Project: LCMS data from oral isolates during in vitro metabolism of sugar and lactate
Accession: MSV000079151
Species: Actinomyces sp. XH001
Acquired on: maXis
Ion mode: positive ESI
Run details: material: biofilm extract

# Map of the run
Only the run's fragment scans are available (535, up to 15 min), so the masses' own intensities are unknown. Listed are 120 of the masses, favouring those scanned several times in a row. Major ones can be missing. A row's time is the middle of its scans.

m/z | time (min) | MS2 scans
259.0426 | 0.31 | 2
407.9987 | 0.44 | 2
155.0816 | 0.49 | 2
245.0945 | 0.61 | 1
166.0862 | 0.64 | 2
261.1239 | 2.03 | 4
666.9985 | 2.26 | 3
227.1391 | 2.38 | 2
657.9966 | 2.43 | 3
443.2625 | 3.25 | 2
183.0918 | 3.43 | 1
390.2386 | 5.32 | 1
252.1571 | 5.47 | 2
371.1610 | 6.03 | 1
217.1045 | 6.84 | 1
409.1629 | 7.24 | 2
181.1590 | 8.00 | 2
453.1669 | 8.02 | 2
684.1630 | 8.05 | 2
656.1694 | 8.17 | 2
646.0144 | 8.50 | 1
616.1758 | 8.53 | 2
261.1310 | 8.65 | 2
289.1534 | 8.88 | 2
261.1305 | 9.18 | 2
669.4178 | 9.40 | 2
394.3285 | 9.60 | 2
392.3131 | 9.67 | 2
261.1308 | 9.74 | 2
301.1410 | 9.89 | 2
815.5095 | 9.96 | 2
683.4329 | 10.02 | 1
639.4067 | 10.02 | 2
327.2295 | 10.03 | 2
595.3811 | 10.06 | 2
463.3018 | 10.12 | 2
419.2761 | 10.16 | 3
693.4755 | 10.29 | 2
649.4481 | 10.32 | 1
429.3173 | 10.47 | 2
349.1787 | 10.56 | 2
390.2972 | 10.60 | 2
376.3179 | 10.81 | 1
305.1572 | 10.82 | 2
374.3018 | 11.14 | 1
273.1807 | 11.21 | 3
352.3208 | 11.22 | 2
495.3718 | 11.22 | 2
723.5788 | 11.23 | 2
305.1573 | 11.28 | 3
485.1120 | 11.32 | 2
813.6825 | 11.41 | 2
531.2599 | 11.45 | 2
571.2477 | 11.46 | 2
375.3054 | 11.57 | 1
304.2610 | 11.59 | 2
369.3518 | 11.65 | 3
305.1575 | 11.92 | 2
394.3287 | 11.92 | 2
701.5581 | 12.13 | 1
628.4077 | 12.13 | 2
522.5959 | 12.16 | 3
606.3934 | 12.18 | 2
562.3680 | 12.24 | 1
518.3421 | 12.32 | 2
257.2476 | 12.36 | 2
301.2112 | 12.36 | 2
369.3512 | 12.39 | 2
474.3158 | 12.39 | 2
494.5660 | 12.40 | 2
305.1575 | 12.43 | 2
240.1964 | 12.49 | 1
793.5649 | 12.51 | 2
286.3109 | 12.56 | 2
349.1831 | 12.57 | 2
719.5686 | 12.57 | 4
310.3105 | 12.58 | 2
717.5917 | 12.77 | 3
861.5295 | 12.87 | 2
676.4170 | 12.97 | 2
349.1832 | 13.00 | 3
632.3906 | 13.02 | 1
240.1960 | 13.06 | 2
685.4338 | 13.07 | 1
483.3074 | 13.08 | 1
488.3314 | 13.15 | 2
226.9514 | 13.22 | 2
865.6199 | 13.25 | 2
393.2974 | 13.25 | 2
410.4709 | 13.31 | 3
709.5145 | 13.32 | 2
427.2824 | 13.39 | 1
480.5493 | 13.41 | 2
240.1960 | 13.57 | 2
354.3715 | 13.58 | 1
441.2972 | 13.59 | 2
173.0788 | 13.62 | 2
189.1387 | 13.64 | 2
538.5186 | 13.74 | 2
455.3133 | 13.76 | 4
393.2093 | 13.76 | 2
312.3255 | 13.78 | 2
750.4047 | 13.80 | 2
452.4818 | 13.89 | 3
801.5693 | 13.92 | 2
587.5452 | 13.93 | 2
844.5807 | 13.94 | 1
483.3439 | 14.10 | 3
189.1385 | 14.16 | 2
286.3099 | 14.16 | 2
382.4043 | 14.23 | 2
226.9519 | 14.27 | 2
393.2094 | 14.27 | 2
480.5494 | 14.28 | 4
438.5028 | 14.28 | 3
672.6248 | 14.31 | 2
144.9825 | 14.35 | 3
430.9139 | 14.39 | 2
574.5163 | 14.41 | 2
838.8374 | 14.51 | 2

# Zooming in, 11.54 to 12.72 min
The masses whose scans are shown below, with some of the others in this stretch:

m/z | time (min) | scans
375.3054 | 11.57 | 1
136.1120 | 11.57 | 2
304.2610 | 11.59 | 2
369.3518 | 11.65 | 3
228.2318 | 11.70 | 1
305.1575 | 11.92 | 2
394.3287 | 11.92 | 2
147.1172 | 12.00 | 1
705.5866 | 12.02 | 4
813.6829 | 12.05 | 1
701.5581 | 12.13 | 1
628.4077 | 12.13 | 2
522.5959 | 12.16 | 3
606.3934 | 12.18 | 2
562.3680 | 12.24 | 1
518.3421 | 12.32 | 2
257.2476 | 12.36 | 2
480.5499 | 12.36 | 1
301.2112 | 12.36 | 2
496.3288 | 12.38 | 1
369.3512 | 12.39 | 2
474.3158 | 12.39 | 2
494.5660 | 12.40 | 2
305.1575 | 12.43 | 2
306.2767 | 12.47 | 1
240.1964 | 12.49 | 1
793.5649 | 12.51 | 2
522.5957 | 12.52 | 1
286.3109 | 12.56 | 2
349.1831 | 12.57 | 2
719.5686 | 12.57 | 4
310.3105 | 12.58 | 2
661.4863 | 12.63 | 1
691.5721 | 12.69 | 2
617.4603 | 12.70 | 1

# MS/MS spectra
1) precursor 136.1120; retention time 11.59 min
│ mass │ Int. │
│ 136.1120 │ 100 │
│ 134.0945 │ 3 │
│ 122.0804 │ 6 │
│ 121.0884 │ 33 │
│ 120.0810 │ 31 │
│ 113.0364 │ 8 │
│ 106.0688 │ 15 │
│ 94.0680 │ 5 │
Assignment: The ion is C9H14N+. (p = 0.92).
Peaks:
- 136.1120 precursor
- 120.0810 C8H10N+ loss of CH4

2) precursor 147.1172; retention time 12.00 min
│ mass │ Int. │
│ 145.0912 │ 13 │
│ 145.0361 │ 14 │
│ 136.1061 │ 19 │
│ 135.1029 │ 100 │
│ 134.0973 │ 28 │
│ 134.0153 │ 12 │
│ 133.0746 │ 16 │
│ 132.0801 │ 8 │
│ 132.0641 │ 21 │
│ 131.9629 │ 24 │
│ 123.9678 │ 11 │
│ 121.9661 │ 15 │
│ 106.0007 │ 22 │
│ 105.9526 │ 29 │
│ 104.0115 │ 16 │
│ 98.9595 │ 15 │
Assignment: Best ion formula, uncertain: C11H15+. Another ion of the same compound would help confirm this. Much of the strong signal is not assigned to this ion.

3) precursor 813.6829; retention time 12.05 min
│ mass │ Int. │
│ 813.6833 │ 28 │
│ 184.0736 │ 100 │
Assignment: Level 3: SM 42:2;O2 | C47H93N2O6P | [M+H]+.

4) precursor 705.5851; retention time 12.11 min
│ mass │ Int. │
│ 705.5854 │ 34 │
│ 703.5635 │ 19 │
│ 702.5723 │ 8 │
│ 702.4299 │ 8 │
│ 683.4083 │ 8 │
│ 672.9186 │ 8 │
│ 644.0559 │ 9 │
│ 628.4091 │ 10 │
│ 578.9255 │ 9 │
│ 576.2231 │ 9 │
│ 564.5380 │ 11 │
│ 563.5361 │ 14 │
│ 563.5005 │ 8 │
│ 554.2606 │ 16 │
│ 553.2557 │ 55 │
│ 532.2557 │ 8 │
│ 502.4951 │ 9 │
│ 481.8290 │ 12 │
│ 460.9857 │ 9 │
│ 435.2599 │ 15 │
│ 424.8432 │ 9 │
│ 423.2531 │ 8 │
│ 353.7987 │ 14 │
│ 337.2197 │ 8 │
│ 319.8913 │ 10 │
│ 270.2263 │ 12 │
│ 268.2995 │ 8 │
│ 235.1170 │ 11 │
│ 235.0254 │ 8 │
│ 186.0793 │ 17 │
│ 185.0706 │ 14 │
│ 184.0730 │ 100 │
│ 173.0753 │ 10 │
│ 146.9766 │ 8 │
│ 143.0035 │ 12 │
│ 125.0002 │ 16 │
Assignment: Best ion formula, uncertain: C39H82N2O6P+. This scan alone may not settle the call.

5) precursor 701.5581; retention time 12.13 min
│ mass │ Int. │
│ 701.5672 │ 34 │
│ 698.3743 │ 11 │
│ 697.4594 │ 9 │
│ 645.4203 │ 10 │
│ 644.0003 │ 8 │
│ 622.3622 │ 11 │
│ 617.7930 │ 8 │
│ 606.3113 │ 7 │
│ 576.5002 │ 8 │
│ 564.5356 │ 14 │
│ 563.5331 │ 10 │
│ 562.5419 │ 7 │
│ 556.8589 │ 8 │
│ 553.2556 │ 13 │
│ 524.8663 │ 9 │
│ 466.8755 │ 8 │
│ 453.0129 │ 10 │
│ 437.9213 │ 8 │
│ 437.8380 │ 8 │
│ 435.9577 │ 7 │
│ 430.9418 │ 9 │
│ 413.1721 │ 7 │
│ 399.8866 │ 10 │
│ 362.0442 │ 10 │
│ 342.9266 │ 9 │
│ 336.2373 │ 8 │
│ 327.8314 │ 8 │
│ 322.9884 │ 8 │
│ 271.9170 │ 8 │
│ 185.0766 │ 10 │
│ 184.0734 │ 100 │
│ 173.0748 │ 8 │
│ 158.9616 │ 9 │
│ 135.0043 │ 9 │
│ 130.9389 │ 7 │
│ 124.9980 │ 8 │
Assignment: [M+H]+ of SM 34:2;O2, C39H77N2O6P (rule-based lipid annotation).
Peaks:
- 564.5356 C36H70NO3+

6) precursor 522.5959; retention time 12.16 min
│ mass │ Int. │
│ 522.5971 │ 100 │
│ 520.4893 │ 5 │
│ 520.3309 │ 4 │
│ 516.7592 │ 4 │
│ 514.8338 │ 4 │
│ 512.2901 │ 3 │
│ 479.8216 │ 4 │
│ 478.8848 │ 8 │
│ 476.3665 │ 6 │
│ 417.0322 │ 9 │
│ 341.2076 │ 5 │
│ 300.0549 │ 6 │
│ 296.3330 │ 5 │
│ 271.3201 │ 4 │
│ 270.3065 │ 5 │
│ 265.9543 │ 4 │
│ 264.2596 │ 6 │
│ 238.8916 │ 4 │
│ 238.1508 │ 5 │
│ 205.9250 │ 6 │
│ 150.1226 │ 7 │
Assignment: Best ion formula, uncertain: C36H76N+. This scan alone may not settle the call.

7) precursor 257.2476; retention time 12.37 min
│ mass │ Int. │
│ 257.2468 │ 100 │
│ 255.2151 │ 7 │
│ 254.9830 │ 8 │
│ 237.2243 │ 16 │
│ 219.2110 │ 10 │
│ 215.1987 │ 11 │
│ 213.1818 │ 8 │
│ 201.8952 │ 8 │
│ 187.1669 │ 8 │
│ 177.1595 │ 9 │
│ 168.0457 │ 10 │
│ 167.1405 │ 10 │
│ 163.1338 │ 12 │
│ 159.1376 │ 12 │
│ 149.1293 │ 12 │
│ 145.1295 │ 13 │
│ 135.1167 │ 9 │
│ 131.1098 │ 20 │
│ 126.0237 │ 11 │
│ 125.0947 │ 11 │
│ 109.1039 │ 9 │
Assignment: Best ion formula, uncertain: C16H33O2+.

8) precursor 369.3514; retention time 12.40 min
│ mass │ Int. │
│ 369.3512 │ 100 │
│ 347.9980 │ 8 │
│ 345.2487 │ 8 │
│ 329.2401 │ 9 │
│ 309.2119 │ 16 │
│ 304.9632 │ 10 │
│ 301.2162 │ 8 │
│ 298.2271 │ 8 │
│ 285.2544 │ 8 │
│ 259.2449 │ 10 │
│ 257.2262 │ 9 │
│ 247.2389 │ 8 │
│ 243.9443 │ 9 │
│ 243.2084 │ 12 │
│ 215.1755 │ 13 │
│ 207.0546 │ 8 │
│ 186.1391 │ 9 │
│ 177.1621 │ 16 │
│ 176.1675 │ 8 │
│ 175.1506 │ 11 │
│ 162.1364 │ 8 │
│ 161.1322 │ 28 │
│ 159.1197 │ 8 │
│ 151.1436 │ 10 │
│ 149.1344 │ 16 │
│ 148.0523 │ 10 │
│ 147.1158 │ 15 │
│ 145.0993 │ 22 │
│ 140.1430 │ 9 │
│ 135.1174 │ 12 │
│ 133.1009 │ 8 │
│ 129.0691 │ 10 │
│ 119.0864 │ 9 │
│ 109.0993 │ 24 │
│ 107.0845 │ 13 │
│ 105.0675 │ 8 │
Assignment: Best ion formula, uncertain: C27H45+.

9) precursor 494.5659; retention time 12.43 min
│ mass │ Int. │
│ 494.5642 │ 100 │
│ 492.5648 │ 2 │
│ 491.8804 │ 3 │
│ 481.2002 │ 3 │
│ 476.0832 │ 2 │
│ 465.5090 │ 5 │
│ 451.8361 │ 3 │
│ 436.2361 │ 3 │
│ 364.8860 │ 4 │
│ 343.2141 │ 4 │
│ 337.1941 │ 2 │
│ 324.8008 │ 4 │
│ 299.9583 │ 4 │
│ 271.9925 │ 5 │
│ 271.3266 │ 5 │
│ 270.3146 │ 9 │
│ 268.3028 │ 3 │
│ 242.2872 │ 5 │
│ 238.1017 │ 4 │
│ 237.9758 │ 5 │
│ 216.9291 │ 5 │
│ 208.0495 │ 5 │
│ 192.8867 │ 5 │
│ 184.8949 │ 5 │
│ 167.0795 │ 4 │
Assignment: Best ion formula, uncertain: C34H72N+. This scan alone may not settle the call.

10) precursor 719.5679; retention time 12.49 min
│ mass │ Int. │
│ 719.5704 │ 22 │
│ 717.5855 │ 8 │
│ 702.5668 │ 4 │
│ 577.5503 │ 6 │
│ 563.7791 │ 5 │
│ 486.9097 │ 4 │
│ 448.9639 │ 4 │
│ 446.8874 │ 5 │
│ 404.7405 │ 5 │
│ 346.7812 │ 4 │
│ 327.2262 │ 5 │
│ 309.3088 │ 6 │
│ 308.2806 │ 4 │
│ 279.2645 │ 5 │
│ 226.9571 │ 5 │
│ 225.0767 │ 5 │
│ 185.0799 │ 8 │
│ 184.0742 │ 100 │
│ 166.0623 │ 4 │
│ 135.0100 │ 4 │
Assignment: Best ion formula, uncertain: C39H80N2O7P+. Another ion of the same compound would help confirm this. (p = 0.77).
Peaks:
- 719.5704 precursor
- 279.2645 C19H35O+
- 166.0623 C5H13NO3P+

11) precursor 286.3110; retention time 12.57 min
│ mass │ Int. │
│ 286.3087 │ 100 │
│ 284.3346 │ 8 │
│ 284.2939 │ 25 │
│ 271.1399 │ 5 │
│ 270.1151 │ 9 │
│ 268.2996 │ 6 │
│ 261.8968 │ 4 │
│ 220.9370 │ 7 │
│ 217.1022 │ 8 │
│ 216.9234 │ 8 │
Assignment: Best ion formula, uncertain: C18H40NO+.

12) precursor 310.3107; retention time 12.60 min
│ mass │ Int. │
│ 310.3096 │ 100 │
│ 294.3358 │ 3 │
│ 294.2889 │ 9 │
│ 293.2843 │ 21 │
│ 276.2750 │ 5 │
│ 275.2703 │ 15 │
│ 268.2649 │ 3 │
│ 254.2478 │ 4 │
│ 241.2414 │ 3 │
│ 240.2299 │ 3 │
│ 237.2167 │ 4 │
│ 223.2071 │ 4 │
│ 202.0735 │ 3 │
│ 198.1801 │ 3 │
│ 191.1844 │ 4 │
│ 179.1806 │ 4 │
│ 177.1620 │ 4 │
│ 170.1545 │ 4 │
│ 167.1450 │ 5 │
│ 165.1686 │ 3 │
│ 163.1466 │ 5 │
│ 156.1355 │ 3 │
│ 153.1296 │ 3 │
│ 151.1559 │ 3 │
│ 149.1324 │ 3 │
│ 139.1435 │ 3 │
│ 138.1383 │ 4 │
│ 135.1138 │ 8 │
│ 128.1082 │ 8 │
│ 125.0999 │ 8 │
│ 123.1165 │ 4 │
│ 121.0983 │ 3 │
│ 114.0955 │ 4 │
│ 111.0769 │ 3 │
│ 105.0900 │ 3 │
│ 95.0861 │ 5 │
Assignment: Tentatively the lipid FA 20:1 amide (C20H39NO, [M+H]+). (p = 0.58).
Peaks:
- 310.3096 precursor
- 293.2843 C20H37O+ loss of NH3
- 275.2703 C20H35+ loss of H2O + NH3
- 268.2649 C17H34NO+ loss of C3H6
- 254.2478 C16H32NO+ loss of C4H8
- 240.2299 C15H30NO+ loss of C5H10
- 223.2071 C15H27O+ loss of C5H13N
- 179.1806 C13H23+
- 170.1545 C10H20NO+
- 163.1466 C12H19+
- 149.1324 C11H17+
- 128.1082 C7H14NO+
- 123.1165 C9H15+
- 95.0861 C7H11+

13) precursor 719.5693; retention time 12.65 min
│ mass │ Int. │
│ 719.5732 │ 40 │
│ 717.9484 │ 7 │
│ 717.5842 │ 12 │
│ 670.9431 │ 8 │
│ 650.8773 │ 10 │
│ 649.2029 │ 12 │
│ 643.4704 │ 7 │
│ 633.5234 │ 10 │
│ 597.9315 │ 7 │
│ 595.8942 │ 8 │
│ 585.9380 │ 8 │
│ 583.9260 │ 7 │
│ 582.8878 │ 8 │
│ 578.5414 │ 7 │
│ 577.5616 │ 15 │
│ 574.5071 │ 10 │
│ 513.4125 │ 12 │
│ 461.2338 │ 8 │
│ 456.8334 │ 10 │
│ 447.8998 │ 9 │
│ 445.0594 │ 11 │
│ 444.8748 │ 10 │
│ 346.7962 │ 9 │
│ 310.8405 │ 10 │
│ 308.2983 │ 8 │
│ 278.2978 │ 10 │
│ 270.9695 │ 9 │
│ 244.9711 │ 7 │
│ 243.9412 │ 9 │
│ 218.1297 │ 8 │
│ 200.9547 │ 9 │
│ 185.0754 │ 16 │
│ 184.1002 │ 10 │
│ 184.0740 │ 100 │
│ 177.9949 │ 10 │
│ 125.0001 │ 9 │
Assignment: Best ion formula, uncertain: C39H80N2O7P+. Another ion of the same compound would help confirm this. (p = 0.64).
Peaks:
- 719.5732 precursor
- 125.0001 C2H6O4P+

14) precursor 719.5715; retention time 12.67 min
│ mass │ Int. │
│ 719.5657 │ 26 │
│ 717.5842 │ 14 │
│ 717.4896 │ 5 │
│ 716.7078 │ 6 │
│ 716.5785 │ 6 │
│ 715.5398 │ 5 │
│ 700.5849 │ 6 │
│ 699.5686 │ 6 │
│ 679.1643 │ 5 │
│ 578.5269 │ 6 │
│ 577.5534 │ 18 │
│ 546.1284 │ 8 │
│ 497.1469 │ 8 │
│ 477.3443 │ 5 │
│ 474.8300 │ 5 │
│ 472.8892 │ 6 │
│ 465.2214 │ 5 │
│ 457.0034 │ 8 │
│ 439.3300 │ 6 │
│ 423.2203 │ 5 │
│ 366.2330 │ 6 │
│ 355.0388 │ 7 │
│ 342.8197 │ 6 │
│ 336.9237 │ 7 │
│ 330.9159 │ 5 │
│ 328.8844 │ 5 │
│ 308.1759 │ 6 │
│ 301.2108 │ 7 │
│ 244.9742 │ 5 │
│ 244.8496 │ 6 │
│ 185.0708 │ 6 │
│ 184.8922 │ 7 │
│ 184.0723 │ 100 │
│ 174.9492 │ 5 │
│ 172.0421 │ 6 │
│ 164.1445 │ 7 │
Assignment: Tentatively the lipid PC O-32:1 (C40H80NO7P, [M+H]+). The selected precursor is its M+1 isotope peak. (p = 0.55)

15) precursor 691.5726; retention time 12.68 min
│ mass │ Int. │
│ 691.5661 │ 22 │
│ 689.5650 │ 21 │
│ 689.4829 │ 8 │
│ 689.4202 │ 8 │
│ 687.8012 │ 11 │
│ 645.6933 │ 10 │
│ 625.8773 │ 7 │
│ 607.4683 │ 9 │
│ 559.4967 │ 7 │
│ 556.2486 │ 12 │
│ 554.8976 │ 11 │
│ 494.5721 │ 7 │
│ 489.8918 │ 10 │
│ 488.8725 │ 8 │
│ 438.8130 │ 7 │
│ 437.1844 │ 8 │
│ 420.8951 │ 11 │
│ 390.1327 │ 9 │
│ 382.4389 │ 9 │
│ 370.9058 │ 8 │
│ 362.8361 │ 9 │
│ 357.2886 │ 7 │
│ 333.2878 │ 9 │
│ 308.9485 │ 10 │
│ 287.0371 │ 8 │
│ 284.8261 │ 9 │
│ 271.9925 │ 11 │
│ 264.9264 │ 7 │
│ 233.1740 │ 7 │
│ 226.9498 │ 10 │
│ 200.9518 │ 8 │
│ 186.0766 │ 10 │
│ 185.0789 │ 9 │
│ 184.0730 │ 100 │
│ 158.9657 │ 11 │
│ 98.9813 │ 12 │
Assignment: Tentatively the lipid SM 33:0;O2 (C38H79N2O6P, [M+H]+).

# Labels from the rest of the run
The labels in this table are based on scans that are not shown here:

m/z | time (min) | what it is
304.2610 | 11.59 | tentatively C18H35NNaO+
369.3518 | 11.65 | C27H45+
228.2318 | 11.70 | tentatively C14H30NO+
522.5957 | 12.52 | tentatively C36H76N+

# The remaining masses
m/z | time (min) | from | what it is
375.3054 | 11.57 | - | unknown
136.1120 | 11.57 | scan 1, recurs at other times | C9H14N+ (perhaps background, or a peak's tail)
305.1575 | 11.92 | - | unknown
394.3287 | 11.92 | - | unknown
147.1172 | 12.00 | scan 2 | tentatively C11H15+ (the spectrum may be mixed)
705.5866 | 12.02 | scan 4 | tentatively C39H82N2O6P+
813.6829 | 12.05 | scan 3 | SM 42:2;O2, C47H93N2O6P [M+H]+
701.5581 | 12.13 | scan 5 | SM 34:2;O2, C39H77N2O6P [M+H]+
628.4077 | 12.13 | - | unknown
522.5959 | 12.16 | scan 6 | tentatively C36H76N+
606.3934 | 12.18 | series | likely an ethoxylated polymer, one of a series with steps of C2H4O
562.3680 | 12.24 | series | likely an ethoxylated polymer, one of a series with steps of C2H4O
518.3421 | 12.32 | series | likely an ethoxylated polymer, one of a series with steps of C2H4O
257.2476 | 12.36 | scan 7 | tentatively C16H33O2+
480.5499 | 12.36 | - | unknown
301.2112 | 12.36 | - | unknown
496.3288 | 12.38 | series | likely an ethoxylated polymer, one of a series with steps of C2H4O
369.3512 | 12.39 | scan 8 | tentatively C27H45+
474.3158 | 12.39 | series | likely an ethoxylated polymer, one of a series with steps of C2H4O
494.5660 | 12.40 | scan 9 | tentatively C34H72N+
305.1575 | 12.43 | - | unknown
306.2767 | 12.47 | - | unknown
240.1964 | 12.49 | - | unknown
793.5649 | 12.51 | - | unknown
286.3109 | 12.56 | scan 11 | tentatively C18H40NO+
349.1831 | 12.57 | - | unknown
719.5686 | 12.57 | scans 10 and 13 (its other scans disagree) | tentatively C39H80N2O7P+
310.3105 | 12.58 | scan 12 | tentatively FA 20:1 amide, C20H39NO [M+H]+
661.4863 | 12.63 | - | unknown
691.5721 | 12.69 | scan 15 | tentatively SM 33:0;O2, C38H79N2O6P [M+H]+
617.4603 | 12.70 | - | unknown